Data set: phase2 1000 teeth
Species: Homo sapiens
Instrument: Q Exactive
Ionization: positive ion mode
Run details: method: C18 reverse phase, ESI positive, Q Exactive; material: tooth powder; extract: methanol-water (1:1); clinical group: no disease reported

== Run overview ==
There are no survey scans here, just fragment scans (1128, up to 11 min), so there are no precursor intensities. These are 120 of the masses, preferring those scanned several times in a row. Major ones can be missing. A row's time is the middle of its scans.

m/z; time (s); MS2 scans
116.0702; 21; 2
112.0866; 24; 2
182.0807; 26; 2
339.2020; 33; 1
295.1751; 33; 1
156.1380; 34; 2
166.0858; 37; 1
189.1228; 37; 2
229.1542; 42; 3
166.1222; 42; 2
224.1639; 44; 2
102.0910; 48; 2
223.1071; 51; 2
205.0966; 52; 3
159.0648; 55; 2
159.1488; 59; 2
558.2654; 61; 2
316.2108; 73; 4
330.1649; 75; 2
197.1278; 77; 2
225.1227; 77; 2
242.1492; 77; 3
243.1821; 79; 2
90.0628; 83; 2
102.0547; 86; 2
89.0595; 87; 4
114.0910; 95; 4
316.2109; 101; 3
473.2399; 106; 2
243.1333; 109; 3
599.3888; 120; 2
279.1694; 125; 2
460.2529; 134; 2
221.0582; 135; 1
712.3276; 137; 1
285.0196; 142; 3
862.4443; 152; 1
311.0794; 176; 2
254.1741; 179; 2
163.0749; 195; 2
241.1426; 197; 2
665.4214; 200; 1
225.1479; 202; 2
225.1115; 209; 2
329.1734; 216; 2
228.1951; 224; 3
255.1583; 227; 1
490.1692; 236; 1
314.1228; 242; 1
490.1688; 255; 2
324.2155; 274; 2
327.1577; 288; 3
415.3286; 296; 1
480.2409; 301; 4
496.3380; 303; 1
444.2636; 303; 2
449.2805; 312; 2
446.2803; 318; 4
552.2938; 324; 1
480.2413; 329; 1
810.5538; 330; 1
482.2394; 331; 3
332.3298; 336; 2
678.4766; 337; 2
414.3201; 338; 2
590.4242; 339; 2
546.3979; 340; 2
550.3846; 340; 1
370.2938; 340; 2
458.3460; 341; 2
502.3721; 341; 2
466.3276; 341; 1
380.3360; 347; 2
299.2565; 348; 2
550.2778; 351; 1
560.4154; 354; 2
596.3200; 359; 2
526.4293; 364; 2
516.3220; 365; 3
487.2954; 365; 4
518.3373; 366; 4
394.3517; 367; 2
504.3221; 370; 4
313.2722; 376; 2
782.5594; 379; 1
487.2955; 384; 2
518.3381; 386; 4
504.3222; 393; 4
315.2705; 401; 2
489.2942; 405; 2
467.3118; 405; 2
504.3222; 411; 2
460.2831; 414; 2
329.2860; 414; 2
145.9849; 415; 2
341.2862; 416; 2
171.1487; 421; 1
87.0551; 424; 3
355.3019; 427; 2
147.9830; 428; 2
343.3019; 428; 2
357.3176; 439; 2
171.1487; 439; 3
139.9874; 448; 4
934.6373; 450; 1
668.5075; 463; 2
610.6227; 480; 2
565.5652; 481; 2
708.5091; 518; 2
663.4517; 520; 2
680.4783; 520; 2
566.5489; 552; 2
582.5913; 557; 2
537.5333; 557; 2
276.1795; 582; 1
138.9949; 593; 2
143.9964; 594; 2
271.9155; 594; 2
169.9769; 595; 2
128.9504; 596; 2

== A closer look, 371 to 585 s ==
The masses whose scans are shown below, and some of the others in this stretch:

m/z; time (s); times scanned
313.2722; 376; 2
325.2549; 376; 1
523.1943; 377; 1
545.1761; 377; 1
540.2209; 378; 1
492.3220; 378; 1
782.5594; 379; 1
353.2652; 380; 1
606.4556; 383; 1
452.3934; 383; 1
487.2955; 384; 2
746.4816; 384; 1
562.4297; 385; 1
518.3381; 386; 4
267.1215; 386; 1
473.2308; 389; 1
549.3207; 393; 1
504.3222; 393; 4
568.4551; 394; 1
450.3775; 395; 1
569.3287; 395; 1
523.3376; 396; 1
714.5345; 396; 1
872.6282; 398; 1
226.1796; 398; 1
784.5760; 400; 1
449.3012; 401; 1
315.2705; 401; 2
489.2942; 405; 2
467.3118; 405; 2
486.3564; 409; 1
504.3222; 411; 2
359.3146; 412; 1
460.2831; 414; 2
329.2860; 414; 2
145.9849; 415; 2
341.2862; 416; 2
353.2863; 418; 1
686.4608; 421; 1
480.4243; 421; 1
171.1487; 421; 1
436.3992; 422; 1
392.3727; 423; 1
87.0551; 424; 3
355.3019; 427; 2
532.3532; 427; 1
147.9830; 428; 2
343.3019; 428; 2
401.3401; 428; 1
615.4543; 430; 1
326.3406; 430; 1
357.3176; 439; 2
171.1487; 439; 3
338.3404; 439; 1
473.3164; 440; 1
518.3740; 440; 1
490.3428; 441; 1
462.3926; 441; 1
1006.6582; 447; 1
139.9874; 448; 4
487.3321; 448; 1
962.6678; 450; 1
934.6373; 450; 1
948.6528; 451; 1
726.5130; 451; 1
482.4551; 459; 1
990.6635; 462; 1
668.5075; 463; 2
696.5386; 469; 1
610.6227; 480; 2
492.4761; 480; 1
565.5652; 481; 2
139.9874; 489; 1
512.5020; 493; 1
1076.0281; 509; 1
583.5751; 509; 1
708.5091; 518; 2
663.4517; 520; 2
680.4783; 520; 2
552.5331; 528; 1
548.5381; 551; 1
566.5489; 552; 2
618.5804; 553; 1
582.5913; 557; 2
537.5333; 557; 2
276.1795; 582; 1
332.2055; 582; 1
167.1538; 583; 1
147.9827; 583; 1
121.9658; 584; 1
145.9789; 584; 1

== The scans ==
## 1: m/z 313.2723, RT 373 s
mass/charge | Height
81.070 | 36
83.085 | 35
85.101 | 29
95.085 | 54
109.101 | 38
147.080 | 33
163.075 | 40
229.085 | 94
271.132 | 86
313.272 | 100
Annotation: Composition C19H37O3+; not identified further. Class: Fatty Acyls. This scan alone may not settle the call.
Peak assignments: 81.070 C6H9+; 83.085 C6H11+; 85.101 C6H13+; 95.085 C7H11+; 109.101 C8H13+; 313.272 C19H37O3+ precursor
Candidates for C19H36O3 [M+H]+, with the chance of each: CCCCCCCCC1OC1CCCCCCCC(=O)OC (0.12); something else (0.88)

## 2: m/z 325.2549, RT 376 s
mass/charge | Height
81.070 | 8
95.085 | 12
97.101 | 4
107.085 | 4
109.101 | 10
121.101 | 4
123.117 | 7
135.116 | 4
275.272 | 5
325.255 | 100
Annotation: Best ion formula, uncertain: C20H37OS+.
Peak assignments: 81.070 C6H9+; 95.085 C7H11+; 97.101 C7H13+; 107.085 C8H11+; 109.101 C8H13+; 121.101 C9H13+; 123.117 C9H15+; 135.116 C10H15+; 275.272 C20H35+; 325.255 C20H37OS+ precursor

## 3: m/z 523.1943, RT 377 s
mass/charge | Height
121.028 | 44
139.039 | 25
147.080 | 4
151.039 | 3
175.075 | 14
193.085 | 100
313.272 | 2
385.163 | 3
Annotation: Best ion formula, uncertain: C29H31O9+. This ion alone may not settle the call.
Peak assignments: 121.028 C7H5O2+; 139.039 C7H7O3+; 175.075 C11H11O2+; 193.085 C11H13O3+

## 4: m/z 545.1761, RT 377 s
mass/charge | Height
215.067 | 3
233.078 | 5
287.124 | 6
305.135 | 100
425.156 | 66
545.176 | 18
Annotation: C29H30NaO9+; most likely C29H30O9 as [M+Na]+. No structure assigned.
Peak assignments: 233.078 C11H14NaO4+; 287.124 C15H20NaO4+; 305.135 C15H22NaO5+; 425.156 C22H26NaO7+; 545.176 C29H30NaO9+ precursor

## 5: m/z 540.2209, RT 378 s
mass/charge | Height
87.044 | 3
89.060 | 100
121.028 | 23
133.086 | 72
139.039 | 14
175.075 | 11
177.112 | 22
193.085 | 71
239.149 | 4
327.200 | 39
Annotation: Elutes with scan 4, and the two masses fit one molecule, C29H30O9, as [M+Na]+ there and [M+NH4]+ here. So this ion is probably C29H34NO9+.
Peak assignments: 89.060 C4H9O2+; 121.028 C7H5O2+; 133.086 C6H13O3+; 139.039 C7H7O3+; 175.075 C11H11O2+; 177.112 C8H17O4+; 193.085 C11H13O3+

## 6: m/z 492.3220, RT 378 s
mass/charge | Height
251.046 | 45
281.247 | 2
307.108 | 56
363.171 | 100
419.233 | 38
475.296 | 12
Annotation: [M+NH4]+ of C28H43O4P; best candidate, uncertain: bis(2,4-ditert-butylphenyl) hydrogen phosphate, CC(C)(C)c1ccc(OP(=O)(O)Oc2ccc(C(C)(C)C)cc2C(C)(C)C)c(C(C)(C)C)c1. Class: Organic phosphoric acids and derivatives.
Peak assignments: 251.046 C12H12O4P+; 307.108 C16H20O4P+; 363.171 C20H28O4P+; 419.233 C24H36O4P+; 475.296 C28H44O4P+
Candidates for C28H43O4P [M+NH4]+, with the chance of each: bis(2,4-ditert-butylphenyl) hydrogen phosphate, CC(C)(C)c1ccc(OP(=O)(O)Oc2ccc(C(C)(C)C)cc2C(C)(C)C)c(C(C)(C)C)c1 (0.64); bis(2,6-ditert-butylphenyl) hydrogen phosphate, CC(C)(C)c1cccc(C(C)(C)C)c1OP(=O)(O)Oc1c(C(C)(C)C)cccc1C(C)(C)C (0.04); bis(3,5-ditert-butylphenyl) hydrogen phosphate, CC(C)(C)c1cc(OP(=O)(O)Oc2cc(C(C)(C)C)cc(C(C)(C)C)c2)cc(C(C)(C)C)c1 (0.03); something else (0.29)

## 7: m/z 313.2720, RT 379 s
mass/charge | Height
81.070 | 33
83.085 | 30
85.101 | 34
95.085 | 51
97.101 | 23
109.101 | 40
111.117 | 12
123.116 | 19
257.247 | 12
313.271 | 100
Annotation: Composition C19H37O3+; not identified further. Class: Glycerolipids.
Peak assignments: 81.070 C6H9+; 83.085 C6H11+; 85.101 C6H13+; 95.085 C7H11+; 97.101 C7H13+; 109.101 C8H13+; 111.117 C8H15+; 123.116 C9H15+; 257.247 C16H33O2+; 313.271 C19H37O3+ precursor

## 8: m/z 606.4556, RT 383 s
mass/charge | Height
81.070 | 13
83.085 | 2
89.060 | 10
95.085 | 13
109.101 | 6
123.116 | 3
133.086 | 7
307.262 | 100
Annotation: C32H64NO9+; most likely C32H60O9 as [M+NH4]+. No structure assigned. Class: Fatty Acyls.
Peak assignments: 81.070 C6H9+; 95.085 C7H11+; 109.101 C8H13+; 307.262 C20H35O2+
Candidates for C32H60O9 [M+NH4]+, with the chance of each: CCCCCC=CCC=CCCCCCCCC(=O)OCCOCCOCCOCCOCCOCCOCCO (in silico) (0.18); something else (0.82)

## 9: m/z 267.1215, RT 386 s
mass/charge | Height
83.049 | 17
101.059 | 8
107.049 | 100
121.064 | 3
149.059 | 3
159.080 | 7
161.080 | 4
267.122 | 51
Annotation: Composition C14H19O5+; not identified further.
Peak assignments: 83.049 C5H7O+; 101.059 C5H9O2+; 107.049 C7H7O+; 159.080 C11H11O+; 267.122 C14H19O5+ precursor

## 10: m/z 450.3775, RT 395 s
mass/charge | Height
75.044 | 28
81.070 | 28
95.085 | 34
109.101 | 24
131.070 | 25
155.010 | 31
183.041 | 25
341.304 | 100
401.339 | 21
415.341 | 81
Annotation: C24H52NO6+; most likely C24H48O6 as [M+NH4]+. No structure assigned. Class: Glycerolipids.
Peak assignments: 75.044 C3H7O2+; 81.070 C6H9+; 95.085 C7H11+; 109.101 C8H13+; 131.070 C6H11O3+; 341.304 C21H41O3+; 415.341 C24H47O5+
Candidates for C24H48O6 [M+NH4]+, with the chance of each: 3-(2,3-Dihydroxypropoxy)-2-hydroxypropyl stearate, CCCCCCCCCCCCCCCCCC(=O)OCC(O)COCC(O)CO (0.49); CCCCCCCCCCCCCCCCCC(=O)OC(CO)COCC(O)CO (0.09); CC(C)CCCCCCCCCCCCCCC(=O)OCC(O)COCC(O)CO (0.07); [2-(2,3-dihydroxypropoxy)-3-hydroxypropyl] octadecanoate, CCCCCCCCCCCCCCCCCC(=O)OCC(CO)OCC(O)CO (0.04); something else (0.31)

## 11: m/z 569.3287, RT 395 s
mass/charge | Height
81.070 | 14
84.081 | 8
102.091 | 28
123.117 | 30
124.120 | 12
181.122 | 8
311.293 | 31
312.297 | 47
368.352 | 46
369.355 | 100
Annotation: Low-mass fragments fit 123.117 C9H15+, 102.091 C5H12NO+, 84.081 C5H10N+, 81.070 C6H9+.

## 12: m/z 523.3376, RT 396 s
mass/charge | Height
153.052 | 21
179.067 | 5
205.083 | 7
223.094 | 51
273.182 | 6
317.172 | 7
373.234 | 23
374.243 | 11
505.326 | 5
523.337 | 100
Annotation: Candidate ion formulas, none certain: C31H48NaO5+ 0.32.

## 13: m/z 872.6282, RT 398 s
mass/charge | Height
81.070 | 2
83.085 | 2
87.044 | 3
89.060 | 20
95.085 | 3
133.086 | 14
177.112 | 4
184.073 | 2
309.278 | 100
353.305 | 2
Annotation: C44H90NO15+; most likely C44H86O15 as [M+NH4]+. No structure assigned.
Peak assignments: 89.060 C4H9O2+; 133.086 C6H13O3+; 309.278 C20H37O2+
Candidates for C44H86O15 [M+NH4]+, with the chance of each: CCCCCCCCC=CCCCCCCCC(=O)OCCOCCOCCOCCOCCOCCOCCOCCOCCOCCOCCOCCOCCO (in silico) (0.20); something else (0.80)

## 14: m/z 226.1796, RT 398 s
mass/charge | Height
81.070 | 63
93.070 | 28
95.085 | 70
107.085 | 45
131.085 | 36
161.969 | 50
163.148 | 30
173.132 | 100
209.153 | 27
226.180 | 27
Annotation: C13H24NO2+; most likely C13H23NO2 as [M+H]+. No structure assigned.
Peak assignments: 81.070 C6H9+; 93.070 C7H9+; 95.085 C7H11+; 107.085 C8H11+; 131.085 C10H11+; 163.148 C12H19+; 173.132 C13H17+; 209.153 C13H21O2+; 226.180 C13H24NO2+ precursor

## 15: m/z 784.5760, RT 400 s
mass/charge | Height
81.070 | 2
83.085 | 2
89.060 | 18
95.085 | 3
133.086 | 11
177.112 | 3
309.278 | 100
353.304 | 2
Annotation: C40H82NO13+; most likely C40H78O13 as [M+NH4]+. No structure assigned.
Peak assignments: 89.060 C4H9O2+; 133.086 C6H13O3+; 309.278 C20H37O2+
Candidates for C40H78O13 [M+NH4]+, with the chance of each: CCCCCCCCC=CCCCCCCCC(=O)OCCOCCOCCOCCOCCOCCOCCOCCOCCOCCOCCO (in silico) (0.20); something else (0.80)

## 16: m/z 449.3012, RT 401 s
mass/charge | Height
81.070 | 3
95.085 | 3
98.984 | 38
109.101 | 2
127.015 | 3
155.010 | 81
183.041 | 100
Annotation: Composition C23H46O6P+; not identified further. This ion alone may not settle the call.
Peak assignments: 98.984 H4O4P+; 155.010 C3H8O5P+; 183.041 C5H12O5P+

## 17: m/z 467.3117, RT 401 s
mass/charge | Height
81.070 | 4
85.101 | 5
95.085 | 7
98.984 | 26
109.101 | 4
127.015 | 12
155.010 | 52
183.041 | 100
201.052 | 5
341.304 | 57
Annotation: C23H48O7P+; most likely C23H47O7P as [M+H]+. No structure assigned. Class: Glycerophospholipids.
Peak assignments: 81.070 C6H9+; 85.101 C6H13+; 95.085 C7H11+; 98.984 H4O4P+; 109.101 C8H13+; 127.015 C2H8O4P+; 155.010 C3H8O5P+; 183.041 C5H12O5P+; 201.052 C5H14O6P+; 341.304 C21H41O3+
Candidates for C23H47O7P [M+H]+, with the chance of each: CCCCCCCCCCCCCCCCCC(=O)OCC(O)COP(=O)(O)OCC (in silico) (0.20); something else (0.80)

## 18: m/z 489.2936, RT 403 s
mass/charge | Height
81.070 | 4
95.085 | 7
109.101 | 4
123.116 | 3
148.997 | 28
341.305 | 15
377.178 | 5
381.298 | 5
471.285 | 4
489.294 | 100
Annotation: Elutes with scan 17, and together they fit one molecule, C23H47O7P, as [M+H]+ there and [M+Na]+ here. So this ion is probably C23H47NaO7P+.
Peak assignments: 81.070 C6H9+; 95.085 C7H11+; 109.101 C8H13+; 123.116 C9H15+; 148.997 C2H7NaO4P+; 341.305 C21H41O3+; 381.298 C23H41O4+; 471.285 C23H45NaO6P+; 489.294 C23H47NaO7P+ precursor
Candidates for C23H47O7P [M+Na]+, with the chance of each: CCCCCCCCCCCCCCCCCC(=O)OCC(O)COP(=O)(O)OCC (in silico) (0.15); CCCCCCCCCCCCCCCCCC(=O)OCC(O)COP(=O)(OC)OC (in silico) (0.03); something else (0.82)

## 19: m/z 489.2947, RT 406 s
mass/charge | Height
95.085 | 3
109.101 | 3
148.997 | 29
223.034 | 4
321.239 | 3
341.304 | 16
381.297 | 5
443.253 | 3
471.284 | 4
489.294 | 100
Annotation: Elutes with scan 17, and together they fit one molecule, C23H47O7P, as [M+H]+ there and [M+Na]+ here. That would make the ion C23H47NaO7P+.
Peak assignments: 95.085 C7H11+; 109.101 C8H13+; 148.997 C2H7NaO4P+; 223.034 C5H13NaO6P+; 341.304 C21H41O3+; 443.253 C21H41NaO6P+; 471.284 C23H45NaO6P+; 489.294 C23H47NaO7P+ precursor

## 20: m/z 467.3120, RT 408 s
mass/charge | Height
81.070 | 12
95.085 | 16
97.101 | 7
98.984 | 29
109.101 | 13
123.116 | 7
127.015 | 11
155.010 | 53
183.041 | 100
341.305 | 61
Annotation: C23H48O7P+; most likely C23H47O7P as [M+H]+. No structure assigned. Class: Glycerophospholipids.
Peak assignments: 81.070 C6H9+; 95.085 C7H11+; 97.101 C7H13+; 98.984 H4O4P+; 109.101 C8H13+; 123.116 C9H15+; 127.015 C2H8O4P+; 155.010 C3H8O5P+; 183.041 C5H12O5P+; 341.305 C21H41O3+
Candidates for C23H47O7P [M+H]+, with the chance of each: CCCCCCCCCCCCCCCCCC(=O)OCC(O)COP(=O)(O)OCC (in silico) (0.20); something else (0.80)

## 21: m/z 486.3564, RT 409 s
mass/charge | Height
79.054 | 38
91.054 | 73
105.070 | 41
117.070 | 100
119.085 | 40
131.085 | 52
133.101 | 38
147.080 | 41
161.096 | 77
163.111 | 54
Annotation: Best ion formula, uncertain: C30H48NO4+.
Peak assignments: 79.054 C6H7+; 91.054 C7H7+; 105.070 C8H9+; 117.070 C9H9+; 119.085 C9H11+; 131.085 C10H11+; 133.101 C10H13+; 147.080 C10H11O+; 161.096 C11H13O+; 163.111 C11H15O+

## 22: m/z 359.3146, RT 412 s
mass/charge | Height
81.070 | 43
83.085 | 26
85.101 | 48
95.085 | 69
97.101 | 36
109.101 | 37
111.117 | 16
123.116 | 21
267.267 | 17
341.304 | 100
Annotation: [M+H]+ of C21H42O4. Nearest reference: MG 18:0; the fit is partial. Belongs to monoacylglycerol.
Peak assignments: 81.070 C6H9+; 83.085 C6H11+; 85.101 C6H13+; 95.085 C7H11+; 97.101 C7H13+; 109.101 C8H13+; 111.117 C8H15+; 123.116 C9H15+; 267.267 C18H35O+; 341.304 C21H41O3+

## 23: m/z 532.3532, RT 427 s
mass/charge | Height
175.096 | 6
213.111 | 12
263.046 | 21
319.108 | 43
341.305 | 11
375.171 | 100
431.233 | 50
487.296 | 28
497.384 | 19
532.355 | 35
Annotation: Formula C31H50NO4P ([M+H]+), rings plus double bonds: 8. No structure assigned.
Peak assignments: 263.046 C13H12O4P+; 319.108 C17H20O4P+; 375.171 C21H28O4P+; 431.233 C25H36O4P+; 487.296 C29H44O4P+; 532.355 C31H51NO4P+ precursor

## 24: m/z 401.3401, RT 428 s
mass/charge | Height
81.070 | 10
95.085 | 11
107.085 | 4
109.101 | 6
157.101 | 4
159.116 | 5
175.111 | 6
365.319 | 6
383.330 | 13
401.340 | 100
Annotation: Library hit: 7-Oxocholesterol; C27H44O2; [M+H]+; C(CCC(C)C)C(C)C1CCC2C3C(=O)C=C4CC(O)CCC4(C)C3CCC12C. Alternative with the same formula: Calcidiol (C=C1CCC(O)CC1=CC=C1CCCC2(C)C1CCC2C(C)CCCC(C)(C)O). (Lipids and lipid-like molecules / Steroids and steroid derivatives).
Peak assignments: 81.070 C6H9+; 95.085 C7H11+; 107.085 C8H11+; 109.101 C8H13+; 157.101 C12H13+; 159.116 C12H15+; 175.111 C12H15O+; 365.319 C27H41+; 383.330 C27H43O+; 401.340 C27H45O2+ precursor

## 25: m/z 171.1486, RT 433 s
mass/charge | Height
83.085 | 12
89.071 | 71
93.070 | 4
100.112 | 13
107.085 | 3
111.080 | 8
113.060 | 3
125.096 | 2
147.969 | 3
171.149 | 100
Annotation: C9H19N2O+; most likely C9H18N2O as [M+H]+. No structure assigned.
Peak assignments: 83.085 C6H11+; 89.071 C3H9N2O+; 93.070 C7H9+; 100.112 C6H14N+; 107.085 C8H11+; 111.080 C7H11O+; 171.149 C9H19N2O+ precursor
Candidates for C9H18N2O [M+H]+, with the chance of each: 1-Cyclohexyl-3-ethylurea, CCNC(=O)NC1CCCCC1 (0.23); 2-amino-N-cyclohexylpropanamide, CC(N)C(=O)NC1CCCCC1 (0.07); something else (0.70)

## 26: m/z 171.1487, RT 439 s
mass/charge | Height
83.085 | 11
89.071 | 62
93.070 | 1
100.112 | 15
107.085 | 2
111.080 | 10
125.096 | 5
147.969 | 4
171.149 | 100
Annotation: C9H19N2O+; most likely C9H18N2O as [M+H]+. No structure assigned.
Peak assignments: 83.085 C6H11+; 89.071 C3H9N2O+; 100.112 C6H14N+; 111.080 C7H11O+; 125.096 C8H13O+; 171.149 C9H19N2O+ precursor
Candidates for C9H18N2O [M+H]+, with the chance of each: 1-Cyclohexyl-3-ethylurea, CCNC(=O)NC1CCCCC1 (0.23); 2-amino-N-cyclohexylpropanamide, CC(N)C(=O)NC1CCCCC1 (0.07); something else (0.70)

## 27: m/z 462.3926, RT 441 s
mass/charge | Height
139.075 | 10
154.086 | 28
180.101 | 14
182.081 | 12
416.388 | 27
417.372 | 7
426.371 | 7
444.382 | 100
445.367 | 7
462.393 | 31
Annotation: Composition C29H52NO3+; not identified further.
Peak assignments: 139.075 C8H11O2+; 154.086 C8H12NO2+; 180.101 C10H14NO2+; 182.081 C9H12NO3+; 416.388 C28H50NO+; 417.372 C28H49O2+; 426.371 C29H48NO+; 444.382 C29H50NO2+; 445.367 C29H49O3+; 462.393 C29H52NO3+ precursor

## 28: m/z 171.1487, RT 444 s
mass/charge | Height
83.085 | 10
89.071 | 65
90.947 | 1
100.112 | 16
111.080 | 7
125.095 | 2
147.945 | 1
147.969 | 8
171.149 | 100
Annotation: C9H19N2O+; most likely C9H18N2O as [M+H]+. No structure assigned.
Peak assignments: 83.085 C6H11+; 89.071 C3H9N2O+; 100.112 C6H14N+; 111.080 C7H11O+; 171.149 C9H19N2O+ precursor
Candidates for C9H18N2O [M+H]+, with the chance of each: 1-Cyclohexyl-3-ethylurea, CCNC(=O)NC1CCCCC1 (0.24); 2-amino-N-cyclohexylpropanamide, CC(N)C(=O)NC1CCCCC1 (0.07); something else (0.69)

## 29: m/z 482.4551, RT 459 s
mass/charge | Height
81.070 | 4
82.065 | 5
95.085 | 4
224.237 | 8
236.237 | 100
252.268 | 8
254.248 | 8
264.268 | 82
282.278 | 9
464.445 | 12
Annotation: Cer 30:1;O2, C30H59NO3, [M+H]+; ceramide by its class-specific fragments. Sum composition; the individual chains are not resolved.
Peak assignments: 81.070 C6H9+; 82.065 C5H8N+; 95.085 C7H11+; 224.237 C15H30N+; 236.237 C16H30N+; 252.268 C17H34N+; 254.248 C16H32NO+; 264.268 C18H34N+; 282.278 C18H36NO+; 464.445 C30H58NO2+

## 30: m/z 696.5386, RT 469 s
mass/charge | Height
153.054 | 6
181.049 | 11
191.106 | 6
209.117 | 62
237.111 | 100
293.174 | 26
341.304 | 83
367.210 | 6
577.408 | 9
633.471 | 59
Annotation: Candidate ion formulas, none certain: C40H74NO8+ 0.89. Top candidate: [M+H]+ of C40H73NO8. If C40H74NO8+: fragment formulas: 633.471 C38H65O7+, 367.210 C20H31O6+, 341.304 C21H41O3+, 293.174 C17H25O4+, 237.111 C13H17O4+, 209.117 C12H17O3+, 191.106 C12H15O2+, 181.049 C9H9O4+, 153.054 C8H9O3+.

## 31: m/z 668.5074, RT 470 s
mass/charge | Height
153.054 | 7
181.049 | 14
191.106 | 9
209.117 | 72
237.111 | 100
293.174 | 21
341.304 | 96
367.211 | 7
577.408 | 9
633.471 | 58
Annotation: C38H70NO8+; most likely C38H66O8 as [M+NH4]+. No structure assigned. Class: Glycerolipids.
Peak assignments: 153.054 C8H9O3+; 181.049 C9H9O4+; 191.106 C12H15O2+; 209.117 C12H17O3+; 237.111 C13H17O4+; 293.174 C17H25O4+; 341.304 C21H41O3+; 367.211 C20H31O6+; 633.471 C38H65O7+

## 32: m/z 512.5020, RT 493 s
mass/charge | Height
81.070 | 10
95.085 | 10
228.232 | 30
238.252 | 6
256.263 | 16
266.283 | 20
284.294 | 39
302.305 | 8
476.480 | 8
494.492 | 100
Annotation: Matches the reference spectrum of Cer 32:0;O2: C32H65NO3, ion [M+H]+. Sum composition; the individual chains are not resolved. Compound class: ceramide.
Peak assignments: 95.085 C7H11+; 228.232 C14H30NO+; 238.252 C16H32N+; 256.263 C16H34NO+; 266.283 C18H36N+; 284.294 C18H38NO+; 302.305 C18H40NO2+; 476.480 C32H62NO+; 494.492 C32H64NO2+

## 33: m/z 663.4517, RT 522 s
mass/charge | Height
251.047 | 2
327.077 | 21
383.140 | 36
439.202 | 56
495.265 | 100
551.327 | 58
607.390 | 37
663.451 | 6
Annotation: [M+H]+ of Tris(2,4-di-tert-butylphenyl)phosphate (C42H63O4P); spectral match. CC(C)(C)c1ccc(OP(=O)(Oc2ccc(C(C)(C)C)cc2C(C)(C)C)Oc2ccc(C(C)(C)C)cc2C(C)(C)C)c(C(C)(C)C)c1 Isomers are not excluded. Class: Organic phosphoric acids and derivatives.
Peak assignments: 383.140 C22H24O4P+; 439.202 C26H32O4P+; 495.265 C30H40O4P+; 551.327 C34H48O4P+; 607.390 C38H56O4P+; 663.451 C42H64O4P+ precursor

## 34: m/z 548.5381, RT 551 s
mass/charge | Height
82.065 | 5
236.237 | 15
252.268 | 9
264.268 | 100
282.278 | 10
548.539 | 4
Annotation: Composition C36H70NO2+; not identified further. Class: Sphingolipids.
Peak assignments: 82.065 C5H8N+; 236.237 C16H30N+; 252.268 C17H34N+; 264.268 C18H34N+; 282.278 C18H36NO+; 548.539 C36H70NO2+ precursor

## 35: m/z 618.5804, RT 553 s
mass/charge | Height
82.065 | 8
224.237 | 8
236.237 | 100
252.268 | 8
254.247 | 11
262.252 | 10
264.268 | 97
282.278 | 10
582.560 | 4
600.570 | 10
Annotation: ceramide; Cer 40:3;O2; C40H75NO3; [M+H]+. Sum composition; the individual chains are not resolved.
Peak assignments: 82.065 C5H8N+; 224.237 C15H30N+; 236.237 C16H30N+; 252.268 C17H34N+; 254.247 C16H32NO+; 262.252 C18H32N+; 264.268 C18H34N+; 282.278 C18H36NO+; 582.560 C40H72NO+; 600.570 C40H74NO2+

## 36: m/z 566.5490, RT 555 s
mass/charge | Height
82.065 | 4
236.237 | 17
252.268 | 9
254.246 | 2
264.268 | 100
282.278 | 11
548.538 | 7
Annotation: The fragments point to ceramide: Cer 18:1;O2/18:0, C36H71NO3, [M+H]+.
Peak assignments: 236.237 C16H30N+; 252.268 C17H34N+; 264.268 C18H34N+; 282.278 C18H36NO+; 548.538 C36H70NO2+

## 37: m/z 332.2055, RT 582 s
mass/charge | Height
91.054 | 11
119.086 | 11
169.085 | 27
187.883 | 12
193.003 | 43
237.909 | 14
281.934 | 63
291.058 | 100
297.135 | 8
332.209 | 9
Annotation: Low-mass fragments fit 119.086 C9H11+, 91.054 C7H7+.

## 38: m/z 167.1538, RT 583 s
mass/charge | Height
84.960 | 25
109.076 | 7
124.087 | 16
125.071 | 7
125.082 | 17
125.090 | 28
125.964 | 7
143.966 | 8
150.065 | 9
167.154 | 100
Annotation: Best ion formula, uncertain: C10H19N2+. This ion alone may not settle the call.

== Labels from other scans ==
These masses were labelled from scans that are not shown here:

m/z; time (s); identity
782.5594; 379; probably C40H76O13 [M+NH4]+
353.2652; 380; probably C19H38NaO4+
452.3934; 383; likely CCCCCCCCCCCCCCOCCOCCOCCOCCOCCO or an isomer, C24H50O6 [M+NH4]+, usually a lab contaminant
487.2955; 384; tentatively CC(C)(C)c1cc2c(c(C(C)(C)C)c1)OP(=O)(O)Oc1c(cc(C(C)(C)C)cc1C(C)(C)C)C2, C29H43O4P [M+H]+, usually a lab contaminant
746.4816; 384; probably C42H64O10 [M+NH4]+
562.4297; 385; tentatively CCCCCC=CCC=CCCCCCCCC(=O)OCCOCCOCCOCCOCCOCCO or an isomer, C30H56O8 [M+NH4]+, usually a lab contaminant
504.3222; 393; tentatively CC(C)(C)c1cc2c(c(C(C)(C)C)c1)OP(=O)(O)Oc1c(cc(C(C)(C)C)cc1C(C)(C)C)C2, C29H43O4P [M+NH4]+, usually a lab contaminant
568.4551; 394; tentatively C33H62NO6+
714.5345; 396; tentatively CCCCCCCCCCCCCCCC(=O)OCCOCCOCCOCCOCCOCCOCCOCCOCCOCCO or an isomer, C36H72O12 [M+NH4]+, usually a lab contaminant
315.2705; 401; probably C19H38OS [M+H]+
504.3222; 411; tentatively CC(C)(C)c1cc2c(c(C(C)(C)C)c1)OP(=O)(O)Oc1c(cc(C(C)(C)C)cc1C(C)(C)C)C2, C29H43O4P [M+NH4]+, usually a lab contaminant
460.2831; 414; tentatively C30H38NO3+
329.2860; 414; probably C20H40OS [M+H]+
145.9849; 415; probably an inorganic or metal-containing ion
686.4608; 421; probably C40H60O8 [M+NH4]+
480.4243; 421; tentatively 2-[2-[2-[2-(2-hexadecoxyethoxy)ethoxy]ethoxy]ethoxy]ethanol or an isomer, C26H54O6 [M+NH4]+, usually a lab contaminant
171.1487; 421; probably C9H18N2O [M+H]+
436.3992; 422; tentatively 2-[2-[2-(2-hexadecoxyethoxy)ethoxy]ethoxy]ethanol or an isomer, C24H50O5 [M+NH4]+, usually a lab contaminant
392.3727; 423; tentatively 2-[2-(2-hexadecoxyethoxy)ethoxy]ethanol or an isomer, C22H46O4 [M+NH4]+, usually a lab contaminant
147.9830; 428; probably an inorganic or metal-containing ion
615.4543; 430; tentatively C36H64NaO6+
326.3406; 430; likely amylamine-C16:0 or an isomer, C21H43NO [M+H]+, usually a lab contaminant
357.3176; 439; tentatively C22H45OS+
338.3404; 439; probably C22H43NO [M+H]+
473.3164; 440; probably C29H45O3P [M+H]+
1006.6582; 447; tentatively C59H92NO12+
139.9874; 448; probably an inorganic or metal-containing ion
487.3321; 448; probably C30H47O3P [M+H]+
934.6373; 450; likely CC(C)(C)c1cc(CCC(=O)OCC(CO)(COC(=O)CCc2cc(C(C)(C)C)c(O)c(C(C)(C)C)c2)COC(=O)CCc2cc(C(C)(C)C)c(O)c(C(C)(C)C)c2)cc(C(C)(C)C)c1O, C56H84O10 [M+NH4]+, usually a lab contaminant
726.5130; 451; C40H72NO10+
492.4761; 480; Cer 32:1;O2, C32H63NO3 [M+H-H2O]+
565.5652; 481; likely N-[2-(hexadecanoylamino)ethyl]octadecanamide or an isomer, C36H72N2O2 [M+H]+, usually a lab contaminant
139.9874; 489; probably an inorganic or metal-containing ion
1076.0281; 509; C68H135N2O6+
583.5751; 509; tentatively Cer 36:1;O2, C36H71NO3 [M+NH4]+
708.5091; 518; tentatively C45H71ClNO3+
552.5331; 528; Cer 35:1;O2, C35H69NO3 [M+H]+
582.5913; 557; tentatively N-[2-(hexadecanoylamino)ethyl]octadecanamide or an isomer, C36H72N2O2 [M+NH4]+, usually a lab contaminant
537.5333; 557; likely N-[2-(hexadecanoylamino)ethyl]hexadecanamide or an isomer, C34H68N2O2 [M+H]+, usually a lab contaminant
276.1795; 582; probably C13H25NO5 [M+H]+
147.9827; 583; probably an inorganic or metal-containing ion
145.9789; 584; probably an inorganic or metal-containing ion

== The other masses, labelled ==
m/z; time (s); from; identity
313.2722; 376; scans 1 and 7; probably C19H37O3+
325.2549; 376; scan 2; tentatively C20H37OS+
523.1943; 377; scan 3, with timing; probably [M+H]+ of the molecule that gives 540.2209 (C29H30O9)
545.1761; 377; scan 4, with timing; probably [M+Na]+ of the molecule that gives 540.2209 (C29H30O9)
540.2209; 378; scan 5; probably C29H30O9 [M+NH4]+
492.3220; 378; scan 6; tentatively bis(2,4-ditert-butylphenyl) hydrogen phosphate, C28H43O4P [M+NH4]+, usually a lab contaminant
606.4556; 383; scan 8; probably C32H60O9 [M+NH4]+
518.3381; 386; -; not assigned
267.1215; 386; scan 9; C14H19O5+
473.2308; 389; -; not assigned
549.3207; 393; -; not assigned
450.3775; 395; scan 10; probably C24H48O6 [M+NH4]+
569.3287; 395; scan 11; not assigned
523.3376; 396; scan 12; not assigned
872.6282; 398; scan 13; probably C44H86O15 [M+NH4]+
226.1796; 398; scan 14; probably C13H23NO2 [M+H]+
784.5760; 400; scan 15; probably C40H78O13 [M+NH4]+
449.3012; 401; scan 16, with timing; probably [M+H-H2O]+ of the molecule that gives 467.3118 (C23H47O7P)
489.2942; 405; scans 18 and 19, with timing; probably [M+Na]+ of the molecule that gives 467.3118 (C23H47O7P)
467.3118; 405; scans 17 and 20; probably C23H47O7P [M+H]+
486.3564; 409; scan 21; tentatively C30H48NO4+
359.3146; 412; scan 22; tentatively MG 18:0 or an isomer, C21H42O4 [M+H]+
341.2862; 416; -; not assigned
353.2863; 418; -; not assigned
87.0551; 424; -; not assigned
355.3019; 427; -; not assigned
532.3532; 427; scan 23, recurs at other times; probably C31H50NO4P [M+H]+ (perhaps background, or a peak's tail)
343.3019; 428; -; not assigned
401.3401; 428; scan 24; putatively 7-Oxocholesterol or an isomer, C27H44O2 [M+H]+
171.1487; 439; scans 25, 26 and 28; probably C9H18N2O [M+H]+
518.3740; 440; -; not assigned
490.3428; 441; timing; probably [M+NH4]+ of the molecule that gives 473.3164 (C29H45O3P)
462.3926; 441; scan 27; C29H52NO3+
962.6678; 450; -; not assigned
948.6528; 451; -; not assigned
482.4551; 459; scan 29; Cer 30:1;O2, C30H59NO3 [M+H]+
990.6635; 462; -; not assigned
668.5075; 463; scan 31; probably C38H66O8 [M+NH4]+
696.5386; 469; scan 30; not assigned
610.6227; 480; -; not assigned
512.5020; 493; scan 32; putatively Cer 32:0;O2, C32H65NO3 [M+H]+
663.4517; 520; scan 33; putatively Tris(2,4-di-tert-butylphenyl)phosphate, C42H63O4P [M+H]+, usually a lab contaminant
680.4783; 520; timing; probably [M+NH4]+ of the molecule that gives 663.4517 (putatively Tris(2,4-di-tert-butylphenyl)phosphate), usually a lab contaminant
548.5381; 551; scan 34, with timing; probably [M+H-H2O]+ of the molecule that gives 566.5489 (Cer 18:1;O2/18:0)
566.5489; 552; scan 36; Cer 18:1;O2/18:0, C36H71NO3 [M+H]+
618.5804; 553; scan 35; Cer 40:3;O2, C40H75NO3 [M+H]+
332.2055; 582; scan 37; not assigned
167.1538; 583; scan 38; tentatively C10H19N2+
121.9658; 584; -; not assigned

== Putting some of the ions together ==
- At 378 s, 3 masses probably come from one molecule, C29H30O9: 540.2209 [M+NH4]+, 523.1943 [M+H]+ and 545.1761 [M+Na]+.
- At 405 s, 3 masses probably come from one molecule, C23H47O7P: 467.3118 [M+H]+, 489.2942 [M+Na]+ and 449.3012 [M+H-H2O]+.
- At 440 s, 2 masses probably come from one molecule, C29H45O3P: 473.3164 [M+H]+ and 490.3428 [M+NH4]+.
- At 520 s, 2 masses probably come from one molecule, putatively Tris(2,4-di-tert-butylphenyl)phosphate (C42H63O4P), usually a lab contaminant: 663.4517 [M+H]+ and 680.4783 [M+NH4]+.
- At 552 s, 2 masses probably come from one molecule, Cer 18:1;O2/18:0 (C36H71NO3): 566.5489 [M+H]+ and 548.5381 [M+H-H2O]+.